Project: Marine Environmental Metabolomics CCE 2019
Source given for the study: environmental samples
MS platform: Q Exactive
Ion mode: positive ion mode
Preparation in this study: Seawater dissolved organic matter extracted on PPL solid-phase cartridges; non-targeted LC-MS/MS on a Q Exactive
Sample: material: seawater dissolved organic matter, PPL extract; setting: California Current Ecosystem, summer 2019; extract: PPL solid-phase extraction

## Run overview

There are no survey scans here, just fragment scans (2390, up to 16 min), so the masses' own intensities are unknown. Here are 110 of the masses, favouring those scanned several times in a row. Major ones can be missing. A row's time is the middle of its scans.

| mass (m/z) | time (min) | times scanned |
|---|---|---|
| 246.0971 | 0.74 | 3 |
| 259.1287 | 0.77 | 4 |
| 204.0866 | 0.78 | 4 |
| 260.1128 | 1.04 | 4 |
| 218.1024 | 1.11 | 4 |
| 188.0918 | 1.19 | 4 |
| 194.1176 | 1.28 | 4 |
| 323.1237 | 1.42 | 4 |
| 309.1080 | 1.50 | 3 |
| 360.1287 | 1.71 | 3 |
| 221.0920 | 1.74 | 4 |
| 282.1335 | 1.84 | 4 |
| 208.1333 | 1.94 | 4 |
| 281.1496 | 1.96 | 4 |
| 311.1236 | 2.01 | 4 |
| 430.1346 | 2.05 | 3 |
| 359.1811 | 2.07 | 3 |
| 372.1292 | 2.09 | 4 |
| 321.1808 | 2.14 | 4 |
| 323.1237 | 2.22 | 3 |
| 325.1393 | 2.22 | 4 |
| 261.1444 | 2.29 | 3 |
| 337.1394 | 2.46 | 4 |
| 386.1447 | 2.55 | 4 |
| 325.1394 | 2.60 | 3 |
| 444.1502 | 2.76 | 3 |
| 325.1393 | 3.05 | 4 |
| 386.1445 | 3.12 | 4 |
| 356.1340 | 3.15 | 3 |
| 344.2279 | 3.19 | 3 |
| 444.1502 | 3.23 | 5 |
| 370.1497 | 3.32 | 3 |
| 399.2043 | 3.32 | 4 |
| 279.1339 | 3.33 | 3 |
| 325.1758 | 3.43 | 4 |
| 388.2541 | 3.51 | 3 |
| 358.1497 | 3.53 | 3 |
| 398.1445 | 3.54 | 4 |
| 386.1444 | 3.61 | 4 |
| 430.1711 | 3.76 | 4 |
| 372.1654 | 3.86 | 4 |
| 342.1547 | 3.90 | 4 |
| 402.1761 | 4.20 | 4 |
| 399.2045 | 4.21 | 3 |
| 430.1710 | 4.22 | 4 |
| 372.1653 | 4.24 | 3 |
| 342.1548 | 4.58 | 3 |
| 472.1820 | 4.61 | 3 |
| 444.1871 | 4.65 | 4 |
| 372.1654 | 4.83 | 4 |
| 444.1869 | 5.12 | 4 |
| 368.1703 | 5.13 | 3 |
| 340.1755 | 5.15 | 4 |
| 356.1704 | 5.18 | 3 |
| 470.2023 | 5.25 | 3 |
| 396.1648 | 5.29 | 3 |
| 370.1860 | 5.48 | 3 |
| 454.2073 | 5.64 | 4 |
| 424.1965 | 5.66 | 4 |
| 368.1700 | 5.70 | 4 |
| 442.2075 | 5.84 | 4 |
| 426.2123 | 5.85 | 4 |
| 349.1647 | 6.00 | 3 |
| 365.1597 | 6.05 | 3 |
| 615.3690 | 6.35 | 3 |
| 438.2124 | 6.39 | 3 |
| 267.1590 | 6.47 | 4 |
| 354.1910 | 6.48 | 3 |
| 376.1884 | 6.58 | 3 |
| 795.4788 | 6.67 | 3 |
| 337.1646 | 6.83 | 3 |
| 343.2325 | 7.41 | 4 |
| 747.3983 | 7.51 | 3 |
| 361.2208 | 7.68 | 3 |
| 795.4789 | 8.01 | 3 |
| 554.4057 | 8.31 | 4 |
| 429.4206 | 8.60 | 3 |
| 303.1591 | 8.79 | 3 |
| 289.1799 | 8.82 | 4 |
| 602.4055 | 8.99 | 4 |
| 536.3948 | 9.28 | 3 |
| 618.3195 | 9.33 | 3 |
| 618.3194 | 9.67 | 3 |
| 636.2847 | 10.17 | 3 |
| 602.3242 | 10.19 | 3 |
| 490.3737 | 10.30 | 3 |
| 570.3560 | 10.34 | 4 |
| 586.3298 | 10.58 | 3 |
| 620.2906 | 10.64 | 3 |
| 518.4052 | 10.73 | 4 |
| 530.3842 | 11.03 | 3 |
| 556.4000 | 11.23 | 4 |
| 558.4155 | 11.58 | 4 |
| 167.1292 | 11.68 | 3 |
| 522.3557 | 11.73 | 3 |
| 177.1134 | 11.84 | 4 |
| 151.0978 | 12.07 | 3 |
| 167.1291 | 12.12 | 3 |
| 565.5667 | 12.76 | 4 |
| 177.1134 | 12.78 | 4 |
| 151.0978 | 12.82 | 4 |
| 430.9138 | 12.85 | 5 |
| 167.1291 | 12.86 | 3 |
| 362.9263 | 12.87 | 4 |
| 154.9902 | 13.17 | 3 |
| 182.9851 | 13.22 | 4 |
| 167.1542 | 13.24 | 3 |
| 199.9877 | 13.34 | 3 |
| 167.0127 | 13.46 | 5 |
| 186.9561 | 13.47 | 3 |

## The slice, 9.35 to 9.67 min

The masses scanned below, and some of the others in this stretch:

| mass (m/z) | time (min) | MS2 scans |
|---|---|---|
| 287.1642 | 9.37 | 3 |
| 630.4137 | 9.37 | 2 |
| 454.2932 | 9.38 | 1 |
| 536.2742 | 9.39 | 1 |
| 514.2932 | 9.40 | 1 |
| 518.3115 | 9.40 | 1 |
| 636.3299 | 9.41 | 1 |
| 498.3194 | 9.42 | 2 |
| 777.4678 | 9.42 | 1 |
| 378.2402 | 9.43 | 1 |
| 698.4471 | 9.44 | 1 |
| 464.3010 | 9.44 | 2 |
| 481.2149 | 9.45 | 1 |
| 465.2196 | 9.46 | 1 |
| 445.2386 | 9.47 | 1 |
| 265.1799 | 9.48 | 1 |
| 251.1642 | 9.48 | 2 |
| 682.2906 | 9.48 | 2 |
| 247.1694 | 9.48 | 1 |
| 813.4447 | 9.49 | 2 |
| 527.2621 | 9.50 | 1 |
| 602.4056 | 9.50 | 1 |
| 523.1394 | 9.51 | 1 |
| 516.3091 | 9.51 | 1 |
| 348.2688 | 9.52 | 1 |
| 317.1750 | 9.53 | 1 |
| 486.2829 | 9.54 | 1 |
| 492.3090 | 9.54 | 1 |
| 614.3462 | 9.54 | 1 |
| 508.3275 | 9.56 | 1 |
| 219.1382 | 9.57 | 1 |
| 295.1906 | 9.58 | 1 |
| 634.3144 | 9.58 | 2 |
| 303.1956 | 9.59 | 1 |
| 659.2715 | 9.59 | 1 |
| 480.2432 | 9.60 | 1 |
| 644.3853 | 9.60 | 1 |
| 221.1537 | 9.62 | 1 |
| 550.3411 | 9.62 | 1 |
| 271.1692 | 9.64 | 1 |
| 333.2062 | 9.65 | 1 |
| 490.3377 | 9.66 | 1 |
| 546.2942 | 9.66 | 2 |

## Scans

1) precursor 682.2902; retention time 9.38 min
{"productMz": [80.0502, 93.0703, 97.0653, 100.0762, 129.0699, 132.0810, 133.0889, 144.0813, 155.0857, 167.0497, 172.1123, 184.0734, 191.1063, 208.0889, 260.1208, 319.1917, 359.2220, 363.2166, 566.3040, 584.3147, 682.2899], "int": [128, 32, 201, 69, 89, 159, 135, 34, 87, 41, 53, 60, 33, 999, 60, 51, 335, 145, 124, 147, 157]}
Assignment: Precursor loses H3PO4 to 584.3147. By mass alone: 172.1123 C12H14N+, 155.0857 C12H11+, 132.0810 C9H10N+, 129.0699 C10H9+, 100.0762 C5H10NO+, 97.0653 C6H9O+, 80.0502 C5H6N+. No formula scored well. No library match.

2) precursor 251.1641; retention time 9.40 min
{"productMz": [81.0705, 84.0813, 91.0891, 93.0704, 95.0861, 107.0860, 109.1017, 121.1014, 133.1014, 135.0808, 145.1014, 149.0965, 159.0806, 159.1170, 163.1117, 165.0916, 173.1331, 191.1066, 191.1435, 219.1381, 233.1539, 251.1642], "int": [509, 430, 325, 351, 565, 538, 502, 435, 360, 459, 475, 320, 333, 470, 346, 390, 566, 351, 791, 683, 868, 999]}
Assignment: Precursor loses H2O to 233.1539, CH4O to 219.1381, C2H4O2 to 191.1435. By mass alone: 173.1331 C13H17+, 165.0916 C10H13O2+, 159.1170 C12H15+, 149.0965 C10H13O+, 135.0808 C9H11O+, 121.1014 C9H13+, 109.1017 C8H13+, 107.0860 C8H11+, 95.0861 C7H11+, 93.0704 C7H9+, 84.0813 C5H10N+, 81.0705 C6H9+. Commonly read as 84.0813 (lysine or pipecolate immonium), though other structures fit. No formula scored well. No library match.

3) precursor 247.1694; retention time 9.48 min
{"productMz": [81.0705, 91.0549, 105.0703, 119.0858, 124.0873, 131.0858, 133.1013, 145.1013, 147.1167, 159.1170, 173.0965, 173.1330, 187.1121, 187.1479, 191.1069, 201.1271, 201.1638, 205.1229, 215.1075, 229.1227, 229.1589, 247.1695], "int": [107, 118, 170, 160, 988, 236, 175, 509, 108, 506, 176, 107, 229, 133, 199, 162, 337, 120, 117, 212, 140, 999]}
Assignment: Ion formula C16H23O2+; adduct and structure open. Confidence 1.00.
Peak assignments: 247.1695 C16H23O2+ (precursor); 229.1589 C16H21O+ (loss of H2O); 205.1229 C13H17O2+ (loss of C3H6); 201.1638 C15H21+ (loss of CH2O2); 191.1069 C12H15O2+ (loss of C4H8); 187.1479 C14H19+ (loss of C2H4O2); 187.1121 C13H15O+ (loss of C3H8O); 173.1330 C13H17+ (loss of C3H6O2); 173.0965 C12H13O+ (loss of C4H10O); 159.1170 C12H15+ (loss of C4H8O2); 147.1167 C11H15+; 131.0858 C10H11+; 119.0858 C9H11+; 105.0703 C8H9+; 91.0549 C7H7+; 81.0705 C6H9+

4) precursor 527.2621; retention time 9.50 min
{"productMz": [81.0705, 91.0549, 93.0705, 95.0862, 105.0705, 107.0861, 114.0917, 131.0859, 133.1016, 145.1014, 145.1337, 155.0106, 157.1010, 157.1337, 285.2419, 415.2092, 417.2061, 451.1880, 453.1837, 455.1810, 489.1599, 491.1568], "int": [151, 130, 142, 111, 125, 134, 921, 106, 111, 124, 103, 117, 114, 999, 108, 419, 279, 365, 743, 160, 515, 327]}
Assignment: Best ion formula, uncertain: C23H44O11P+. A better scan would help confirm this. Much of the strong signal is not assigned to this ion.

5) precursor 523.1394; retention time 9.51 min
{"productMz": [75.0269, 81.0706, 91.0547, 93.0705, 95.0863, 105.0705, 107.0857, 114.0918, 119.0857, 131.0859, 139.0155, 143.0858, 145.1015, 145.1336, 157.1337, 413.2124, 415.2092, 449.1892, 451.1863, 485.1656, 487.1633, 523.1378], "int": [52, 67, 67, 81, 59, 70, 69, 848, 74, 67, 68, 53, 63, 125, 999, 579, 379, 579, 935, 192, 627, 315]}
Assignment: Precursor loses HCl to 487.1633. By mass alone: 157.1337 C8H17N2O+, 145.1336 C7H17N2O+, 143.0858 C11H11+, 131.0859 C10H11+, 119.0857 C9H11+, 114.0918 C6H12NO+, 107.0857 C8H11+, 105.0705 C8H9+, 95.0863 C7H11+, 93.0705 C7H9+, 91.0547 C7H7+, 81.0706 C6H9+. No formula scored well. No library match.

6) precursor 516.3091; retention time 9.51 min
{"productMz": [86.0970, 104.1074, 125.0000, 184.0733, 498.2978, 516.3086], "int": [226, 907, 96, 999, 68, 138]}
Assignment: lysophosphatidylcholine; LPC 18:4; C26H46NO7P; [M+H]+.
Peak assignments: 516.3086 C26H47NO7P+ (precursor); 184.0733 C5H15NO4P+; 125.0000 C2H6O4P+; 104.1074 C5H14NO+; 86.0970 C5H12N+

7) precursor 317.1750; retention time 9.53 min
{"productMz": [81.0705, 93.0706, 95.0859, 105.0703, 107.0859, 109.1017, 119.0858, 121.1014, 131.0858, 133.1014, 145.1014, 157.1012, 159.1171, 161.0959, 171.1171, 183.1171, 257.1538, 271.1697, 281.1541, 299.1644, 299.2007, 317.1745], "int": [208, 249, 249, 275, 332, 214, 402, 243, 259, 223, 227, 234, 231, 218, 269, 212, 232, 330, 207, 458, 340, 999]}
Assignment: Ion formula C19H25O4+; adduct and structure open. Confidence 1.00.
Peak assignments: 317.1745 C19H25O4+ (precursor); 299.1644 C19H23O3+ (loss of H2O); 281.1541 C19H21O2+ (loss of 2 H2O); 271.1697 C18H23O2+ (loss of CH2O2); 257.1538 C17H21O2+ (loss of C2H4O2); 183.1171 C14H15+; 171.1171 C13H15+; 161.0959 C11H13O+; 159.1171 C12H15+; 157.1012 C12H13+; 131.0858 C10H11+; 121.1014 C9H13+; 119.0858 C9H11+; 109.1017 C8H13+; 107.0859 C8H11+; 105.0703 C8H9+; 95.0859 C7H11+; 93.0706 C7H9+; 81.0705 C6H9+

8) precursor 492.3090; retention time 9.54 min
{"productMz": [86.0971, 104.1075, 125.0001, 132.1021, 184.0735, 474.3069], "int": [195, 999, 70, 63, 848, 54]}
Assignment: LPC 16:2, C24H46NO7P, [M+H]+; lysophosphatidylcholine by its class-specific fragments.
Peak assignments: 184.0735 C5H15NO4P+; 132.1021 C6H14NO2+; 125.0001 C2H6O4P+; 104.1075 C5H14NO+; 86.0971 C5H12N+

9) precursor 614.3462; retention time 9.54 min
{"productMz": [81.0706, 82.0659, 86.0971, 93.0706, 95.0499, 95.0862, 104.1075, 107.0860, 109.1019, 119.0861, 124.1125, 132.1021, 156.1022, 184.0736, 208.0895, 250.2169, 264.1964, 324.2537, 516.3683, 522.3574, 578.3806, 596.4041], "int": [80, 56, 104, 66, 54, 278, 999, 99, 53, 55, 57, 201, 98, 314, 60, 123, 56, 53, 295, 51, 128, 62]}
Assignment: By mass alone: 156.1022 C8H14NO2+, 132.1021 C6H14NO2+, 124.1125 C8H14N+, 119.0861 C9H11+, 109.1019 C8H13+, 107.0860 C8H11+, 104.1075 C5H14NO+, 95.0862 C7H11+, 95.0499 C6H7O+, 93.0706 C7H9+, 86.0971 C5H12N+, 82.0659 C5H8N+, 81.0706 C6H9+. Commonly read as 104.1075 (choline), though other structures fit. Candidate ion formulas, none certain: C31H53NO9P+ 0.20. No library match.

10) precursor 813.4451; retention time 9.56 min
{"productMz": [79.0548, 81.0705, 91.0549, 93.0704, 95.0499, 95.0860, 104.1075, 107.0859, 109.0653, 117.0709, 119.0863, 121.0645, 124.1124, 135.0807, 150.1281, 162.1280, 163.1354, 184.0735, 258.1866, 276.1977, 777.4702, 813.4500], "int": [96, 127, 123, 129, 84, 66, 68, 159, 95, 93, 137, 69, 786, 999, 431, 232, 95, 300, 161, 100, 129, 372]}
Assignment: Precursor loses HCl to 777.4702. By mass alone: 162.1280 C11H16N+, 150.1281 C10H16N+, 135.0807 C9H11O+, 124.1124 C8H14N+, 119.0863 C9H11+, 109.0653 C7H9O+, 107.0859 C8H11+, 104.1075 C5H14NO+, 95.0860 C7H11+, 95.0499 C6H7O+, 93.0704 C7H9+, 91.0549 C7H7+, 81.0705 C6H9+, 79.0548 C6H7+. No formula scored well. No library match.

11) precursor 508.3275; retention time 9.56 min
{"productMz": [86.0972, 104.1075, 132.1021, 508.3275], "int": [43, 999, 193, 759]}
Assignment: [M+H]+ of C28H45NO7; probably CCC=CCC=CCC=CCC=CCC=CCC(=O)OCC(O)COC(OCC[N+](C)(C)C)C(=O)[O-] or a near isomer. Confidence 0.71.
Peak assignments: 508.3275 C28H46NO7+ (precursor); 132.1021 C6H14NO2+; 104.1075 C5H14NO+; 86.0972 C5H12N+

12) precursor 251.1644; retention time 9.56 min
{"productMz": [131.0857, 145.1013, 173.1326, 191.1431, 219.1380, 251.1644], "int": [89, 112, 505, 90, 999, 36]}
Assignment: Likely formula C15H22O3 ([M+H]+, ion C15H23O3+). Confidence 0.96.
Ranked candidates for C15H22O3 [M+H]+: C=C1C2CCC(C)(C)C1CCC(=O)C2C(=O)OC: 0.06; 3-(2-adamantyl)-2-(methoxymethyl)prop-2-enoic acid, COCC(=CC1C2CC3CC(C2)CC1C3)C(=O)O: 0.04; not listed: 0.90
Peak assignments: 251.1644 C15H23O3+ (precursor); 219.1380 C14H19O2+ (loss of CH4O); 191.1431 C13H19O+ (loss of C2H4O2); 173.1326 C13H17+ (loss of C2H6O3); 131.0857 C10H11+

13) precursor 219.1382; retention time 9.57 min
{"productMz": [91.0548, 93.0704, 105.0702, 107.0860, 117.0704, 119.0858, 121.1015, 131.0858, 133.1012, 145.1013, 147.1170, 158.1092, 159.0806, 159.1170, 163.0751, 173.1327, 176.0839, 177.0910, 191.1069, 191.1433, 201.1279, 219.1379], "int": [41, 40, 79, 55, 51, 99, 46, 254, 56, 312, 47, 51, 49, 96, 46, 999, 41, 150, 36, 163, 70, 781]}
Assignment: Ion formula C14H19O2+; adduct and structure open. Confidence 1.00.
Peak assignments: 219.1379 C14H19O2+ (precursor); 201.1279 C14H17O+ (loss of H2O); 191.1433 C13H19O+ (loss of CO); 177.0910 C11H13O2+ (loss of C3H6); 173.1327 C13H17+ (loss of CH2O2); 163.0751 C10H11O2+ (loss of C4H8); 159.1170 C12H15+ (loss of C2H4O2); 159.0806 C11H11O+ (loss of C3H8O); 147.1170 C11H15+ (loss of C3H4O2); 131.0858 C10H11+ (loss of C4H8O2); 121.1015 C9H13+ (loss of C5H6O2); 119.0858 C9H11+; 117.0704 C9H9+; 107.0860 C8H11+; 105.0702 C8H9+; 93.0704 C7H9+; 91.0548 C7H7+

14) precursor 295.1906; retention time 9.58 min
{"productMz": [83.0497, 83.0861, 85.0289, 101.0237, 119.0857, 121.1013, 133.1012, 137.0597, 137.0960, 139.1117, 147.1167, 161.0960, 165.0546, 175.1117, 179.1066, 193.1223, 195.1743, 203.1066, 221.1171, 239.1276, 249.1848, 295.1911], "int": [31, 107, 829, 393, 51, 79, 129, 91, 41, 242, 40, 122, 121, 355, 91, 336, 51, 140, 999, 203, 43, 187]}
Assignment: Likely formula C17H26O4 ([M+H]+, ion C17H27O4+). Confidence 0.87.
Peak assignments: 295.1911 C17H27O4+ (precursor); 249.1848 C16H25O2+ (loss of CH2O2); 221.1171 C13H17O3+ (loss of C4H10O); 195.1743 C13H23O+; 193.1223 C12H17O2+; 179.1066 C11H15O2+; 175.1117 C12H15O+; 165.0546 C9H9O3+; 161.0960 C11H13O+; 147.1167 C11H15+; 139.1117 C9H15O+; 137.0960 C9H13O+; 137.0597 C8H9O2+; 121.1013 C9H13+; 119.0857 C9H11+; 101.0237 C4H5O3+; 85.0289 C4H5O2+; 83.0861 C6H11+

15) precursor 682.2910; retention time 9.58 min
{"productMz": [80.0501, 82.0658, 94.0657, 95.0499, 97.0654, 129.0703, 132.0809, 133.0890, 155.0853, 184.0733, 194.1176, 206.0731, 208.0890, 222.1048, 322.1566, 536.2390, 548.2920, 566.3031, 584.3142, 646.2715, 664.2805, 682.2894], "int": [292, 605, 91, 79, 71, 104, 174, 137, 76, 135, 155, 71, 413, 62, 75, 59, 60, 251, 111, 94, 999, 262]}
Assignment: Formula only (level 4): C33H49NO10P2, [M+H]+.
Peak assignments: 682.2894 C33H50NO10P2+ (precursor); 664.2805 C33H48NO9P2+ (loss of H2O); 646.2715 C33H46NO8P2+ (loss of 2 H2O); 584.3142 C33H47NO6P+ (loss of H3PO4); 194.1176 C11H16NO2+; 184.0733 C5H15NO4P+; 155.0853 C12H11+; 132.0809 C9H10N+; 129.0703 C10H9+; 97.0654 C6H9O+; 95.0499 C6H7O+; 94.0657 C6H8N+; 82.0658 C5H8N+; 80.0501 C5H6N+

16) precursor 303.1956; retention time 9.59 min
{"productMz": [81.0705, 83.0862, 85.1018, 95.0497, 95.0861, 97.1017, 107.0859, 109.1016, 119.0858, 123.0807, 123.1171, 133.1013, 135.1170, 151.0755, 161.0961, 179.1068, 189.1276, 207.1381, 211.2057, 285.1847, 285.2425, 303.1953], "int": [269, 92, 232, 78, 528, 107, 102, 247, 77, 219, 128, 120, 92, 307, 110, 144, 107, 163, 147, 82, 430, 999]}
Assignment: By mass alone: 135.1170 C10H15+, 123.1171 C9H15+, 123.0807 C8H11O+, 119.0858 C9H11+, 109.1016 C8H13+, 107.0859 C8H11+, 97.1017 C7H13+, 95.0861 C7H11+, 95.0497 C6H7O+, 85.1018 C6H13+, 83.0862 C6H11+, 81.0705 C6H9+. No formula scored well. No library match.

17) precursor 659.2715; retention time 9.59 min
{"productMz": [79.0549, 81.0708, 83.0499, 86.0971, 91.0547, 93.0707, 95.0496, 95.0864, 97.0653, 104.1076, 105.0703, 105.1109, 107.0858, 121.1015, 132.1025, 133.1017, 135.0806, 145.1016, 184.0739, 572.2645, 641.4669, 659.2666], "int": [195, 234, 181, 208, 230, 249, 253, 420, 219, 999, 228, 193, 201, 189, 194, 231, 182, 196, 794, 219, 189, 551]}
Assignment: By mass alone: 135.0806 C9H11O+, 132.1025 C6H14NO2+, 121.1015 C9H13+, 107.0858 C8H11+, 105.0703 C8H9+, 104.1076 C5H14NO+, 97.0653 C6H9O+, 95.0496 C6H7O+, 93.0707 C7H9+, 91.0547 C7H7+, 86.0971 C5H12N+, 83.0499 C5H7O+, 79.0549 C6H7+. Commonly read as 104.1076 (choline), 91.0547 (benzyl or tropylium), though other structures fit. No formula scored well. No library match.

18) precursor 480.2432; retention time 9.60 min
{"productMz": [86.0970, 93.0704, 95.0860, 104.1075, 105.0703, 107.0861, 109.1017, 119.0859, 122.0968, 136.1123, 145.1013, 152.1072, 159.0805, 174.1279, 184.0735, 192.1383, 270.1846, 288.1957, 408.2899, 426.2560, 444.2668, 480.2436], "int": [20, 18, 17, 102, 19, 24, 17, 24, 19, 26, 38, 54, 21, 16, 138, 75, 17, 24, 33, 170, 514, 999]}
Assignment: By mass alone: 152.1072 C9H14NO+, 104.1075 C5H14NO+. Commonly read as 104.1075 (choline), though other structures fit. No formula scored well. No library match.

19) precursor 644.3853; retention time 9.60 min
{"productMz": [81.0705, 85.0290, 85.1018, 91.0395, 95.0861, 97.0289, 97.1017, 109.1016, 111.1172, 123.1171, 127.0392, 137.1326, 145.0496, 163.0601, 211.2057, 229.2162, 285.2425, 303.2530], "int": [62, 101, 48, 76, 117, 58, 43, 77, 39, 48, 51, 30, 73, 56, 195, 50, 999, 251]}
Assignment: Best ion formula, uncertain: C29H58NO14+.
Peak assignments: 285.2425 C17H33O3+; 229.2162 C14H29O2+; 211.2057 C14H27O+; 163.0601 C6H11O5+; 145.0496 C6H9O4+; 127.0392 C6H7O3+; 123.1171 C9H15+; 109.1016 C8H13+; 97.1017 C7H13+; 97.0289 C5H5O2+; 95.0861 C7H11+; 91.0395 C3H7O3+; 85.1018 C6H13+; 85.0290 C4H5O2+; 81.0705 C6H9+

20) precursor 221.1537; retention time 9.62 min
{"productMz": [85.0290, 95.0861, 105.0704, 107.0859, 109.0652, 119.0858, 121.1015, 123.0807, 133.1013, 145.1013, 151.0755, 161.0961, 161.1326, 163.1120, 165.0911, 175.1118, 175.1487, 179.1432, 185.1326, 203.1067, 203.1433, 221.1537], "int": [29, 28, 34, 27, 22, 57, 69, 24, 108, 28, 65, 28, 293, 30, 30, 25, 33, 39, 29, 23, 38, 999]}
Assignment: Level 3: related to the [M+H-H2O]+ ion of Walleminone, C=C1CC(O)C(O)C(C)C(=O)CC2C1CC2(C)C, with -CH2 (-14.0157 Da). (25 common, 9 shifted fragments) That gives C14H21O2+. The scaffold is a hypothesis.
Peak assignments: 221.1537 C14H21O2+ (precursor); 203.1433 C14H19O+ (loss of H2O); 185.1326 C14H17+ (loss of 2 H2O); 175.1487 C13H19+ (loss of CH2O2); 175.1118 C12H15O+ (loss of C2H6O); 165.0911 C10H13O2+ (loss of C4H8); 163.1120 C11H15O+ (loss of C3H6O); 161.1326 C12H17+ (loss of C2H4O2); 161.0961 C11H13O+ (loss of C3H8O); 151.0755 C9H11O2+ (loss of C5H10); 123.0807 C8H11O+ (loss of C6H10O); 121.1015 C9H13+; 119.0858 C9H11+; 109.0652 C7H9O+; 107.0859 C8H11+; 105.0704 C8H9+; 95.0861 C7H11+

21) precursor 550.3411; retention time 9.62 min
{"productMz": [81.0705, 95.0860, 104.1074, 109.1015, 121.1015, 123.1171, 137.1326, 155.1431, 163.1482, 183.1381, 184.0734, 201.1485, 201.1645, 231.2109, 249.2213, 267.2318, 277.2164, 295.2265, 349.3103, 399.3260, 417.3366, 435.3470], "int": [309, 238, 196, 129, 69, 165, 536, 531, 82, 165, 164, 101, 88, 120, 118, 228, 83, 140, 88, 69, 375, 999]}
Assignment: Likely formula C27H48O8S ([M+NH4]+, ion C27H52NO8S+). Confidence 0.89.
Peak assignments: 349.3103 C23H41O2+; 277.2164 C18H29O2+; 267.2318 C17H31O2+; 249.2213 C17H29O+; 231.2109 C17H27+; 201.1645 C15H21+; 201.1485 C11H21O3+; 183.1381 C11H19O2+; 163.1482 C12H19+; 155.1431 C10H19O+; 137.1326 C10H17+; 123.1171 C9H15+; 121.1015 C9H13+; 109.1015 C8H13+; 95.0860 C7H11+; 81.0705 C6H9+

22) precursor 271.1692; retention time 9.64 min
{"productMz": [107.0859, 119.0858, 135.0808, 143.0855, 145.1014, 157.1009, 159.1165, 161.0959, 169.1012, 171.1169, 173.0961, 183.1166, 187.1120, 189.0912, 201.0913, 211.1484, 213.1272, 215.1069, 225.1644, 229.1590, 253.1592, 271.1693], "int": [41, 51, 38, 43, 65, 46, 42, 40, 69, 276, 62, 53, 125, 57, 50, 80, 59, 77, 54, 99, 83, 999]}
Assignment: Ion formula C18H23O2+; adduct and structure open. Confidence 1.00.
Peak assignments: 271.1693 C18H23O2+ (precursor); 253.1592 C18H21O+ (loss of H2O); 229.1590 C16H21O+ (loss of C2H2O); 225.1644 C17H21+ (loss of CH2O2); 215.1069 C14H15O2+ (loss of C4H8); 213.1272 C15H17O+ (loss of C3H6O); 211.1484 C16H19+ (loss of C2H4O2); 201.0913 C13H13O2+ (loss of C5H10); 189.0912 C12H13O2+ (loss of C6H10); 187.1120 C13H15O+ (loss of C5H8O); 183.1166 C14H15+ (loss of C4H8O2); 173.0961 C12H13O+ (loss of C6H10O); 171.1169 C13H15+; 169.1012 C13H13+; 161.0959 C11H13O+; 159.1165 C12H15+; 157.1009 C12H13+; 143.0855 C11H11+; 135.0808 C9H11O+; 119.0858 C9H11+; 107.0859 C8H11+

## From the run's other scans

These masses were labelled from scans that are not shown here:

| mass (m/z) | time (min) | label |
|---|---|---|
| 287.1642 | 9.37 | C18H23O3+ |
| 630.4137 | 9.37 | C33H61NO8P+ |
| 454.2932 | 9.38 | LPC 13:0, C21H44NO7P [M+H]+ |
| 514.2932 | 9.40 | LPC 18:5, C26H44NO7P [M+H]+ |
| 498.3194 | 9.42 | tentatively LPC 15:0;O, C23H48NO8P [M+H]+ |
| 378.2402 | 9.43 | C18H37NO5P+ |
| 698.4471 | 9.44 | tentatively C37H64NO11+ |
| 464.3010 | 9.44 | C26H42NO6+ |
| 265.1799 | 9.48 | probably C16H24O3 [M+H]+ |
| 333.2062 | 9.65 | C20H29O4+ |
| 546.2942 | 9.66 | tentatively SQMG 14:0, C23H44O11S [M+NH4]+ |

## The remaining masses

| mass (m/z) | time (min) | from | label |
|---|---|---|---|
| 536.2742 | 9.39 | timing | probably [M+Na]+ of the molecule that gives 514.2932 (LPC 18:5) |
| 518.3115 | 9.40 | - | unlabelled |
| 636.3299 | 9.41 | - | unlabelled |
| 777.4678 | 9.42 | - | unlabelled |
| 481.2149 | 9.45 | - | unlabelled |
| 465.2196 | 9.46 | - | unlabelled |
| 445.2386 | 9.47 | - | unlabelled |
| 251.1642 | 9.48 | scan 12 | probably C15H22O3 [M+H]+ |
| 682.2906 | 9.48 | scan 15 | probably C33H49NO10P2 [M+H]+ |
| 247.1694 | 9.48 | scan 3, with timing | probably [M+H-H2O]+ of the molecule that gives 265.1799 (C16H24O3) |
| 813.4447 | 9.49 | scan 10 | unlabelled |
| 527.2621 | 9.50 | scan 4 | tentatively C23H44O11P+ (the spectrum may be mixed) |
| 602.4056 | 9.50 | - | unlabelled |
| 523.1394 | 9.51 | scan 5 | unlabelled |
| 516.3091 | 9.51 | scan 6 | LPC 18:4, C26H46NO7P [M+H]+ |
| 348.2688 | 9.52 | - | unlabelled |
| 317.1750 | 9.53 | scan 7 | C19H25O4+ |
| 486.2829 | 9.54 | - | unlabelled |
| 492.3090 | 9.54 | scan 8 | LPC 16:2, C24H46NO7P [M+H]+ |
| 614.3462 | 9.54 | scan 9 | unlabelled |
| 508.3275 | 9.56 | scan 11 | likely CCC=CCC=CCC=CCC=CCC=CCC(=O)OCC(O)COC(OCC[N+](C)(C)C)C(=O)[O-] or an isomer, C28H45NO7 [M+H]+ |
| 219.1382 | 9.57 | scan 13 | C14H19O2+ |
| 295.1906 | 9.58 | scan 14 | probably C17H26O4 [M+H]+ |
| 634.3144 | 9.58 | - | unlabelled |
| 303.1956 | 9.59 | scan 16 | unlabelled |
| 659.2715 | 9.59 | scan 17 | unlabelled |
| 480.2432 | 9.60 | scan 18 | unlabelled |
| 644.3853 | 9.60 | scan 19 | tentatively C29H58NO14+ |
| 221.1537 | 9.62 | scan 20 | C14H21O2+ |
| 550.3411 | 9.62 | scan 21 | probably C27H48O8S [M+NH4]+ |
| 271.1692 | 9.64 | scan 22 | C18H23O2+ |
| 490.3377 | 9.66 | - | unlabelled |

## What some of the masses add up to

- At 9.40 min, 2 masses probably come from one molecule, LPC 18:5 (C26H44NO7P): 514.2932 [M+H]+ and 536.2742 [M+Na]+.
- At 9.48 min, 2 masses probably come from one molecule, C16H24O3: 265.1799 [M+H]+ and 247.1694 [M+H-H2O]+.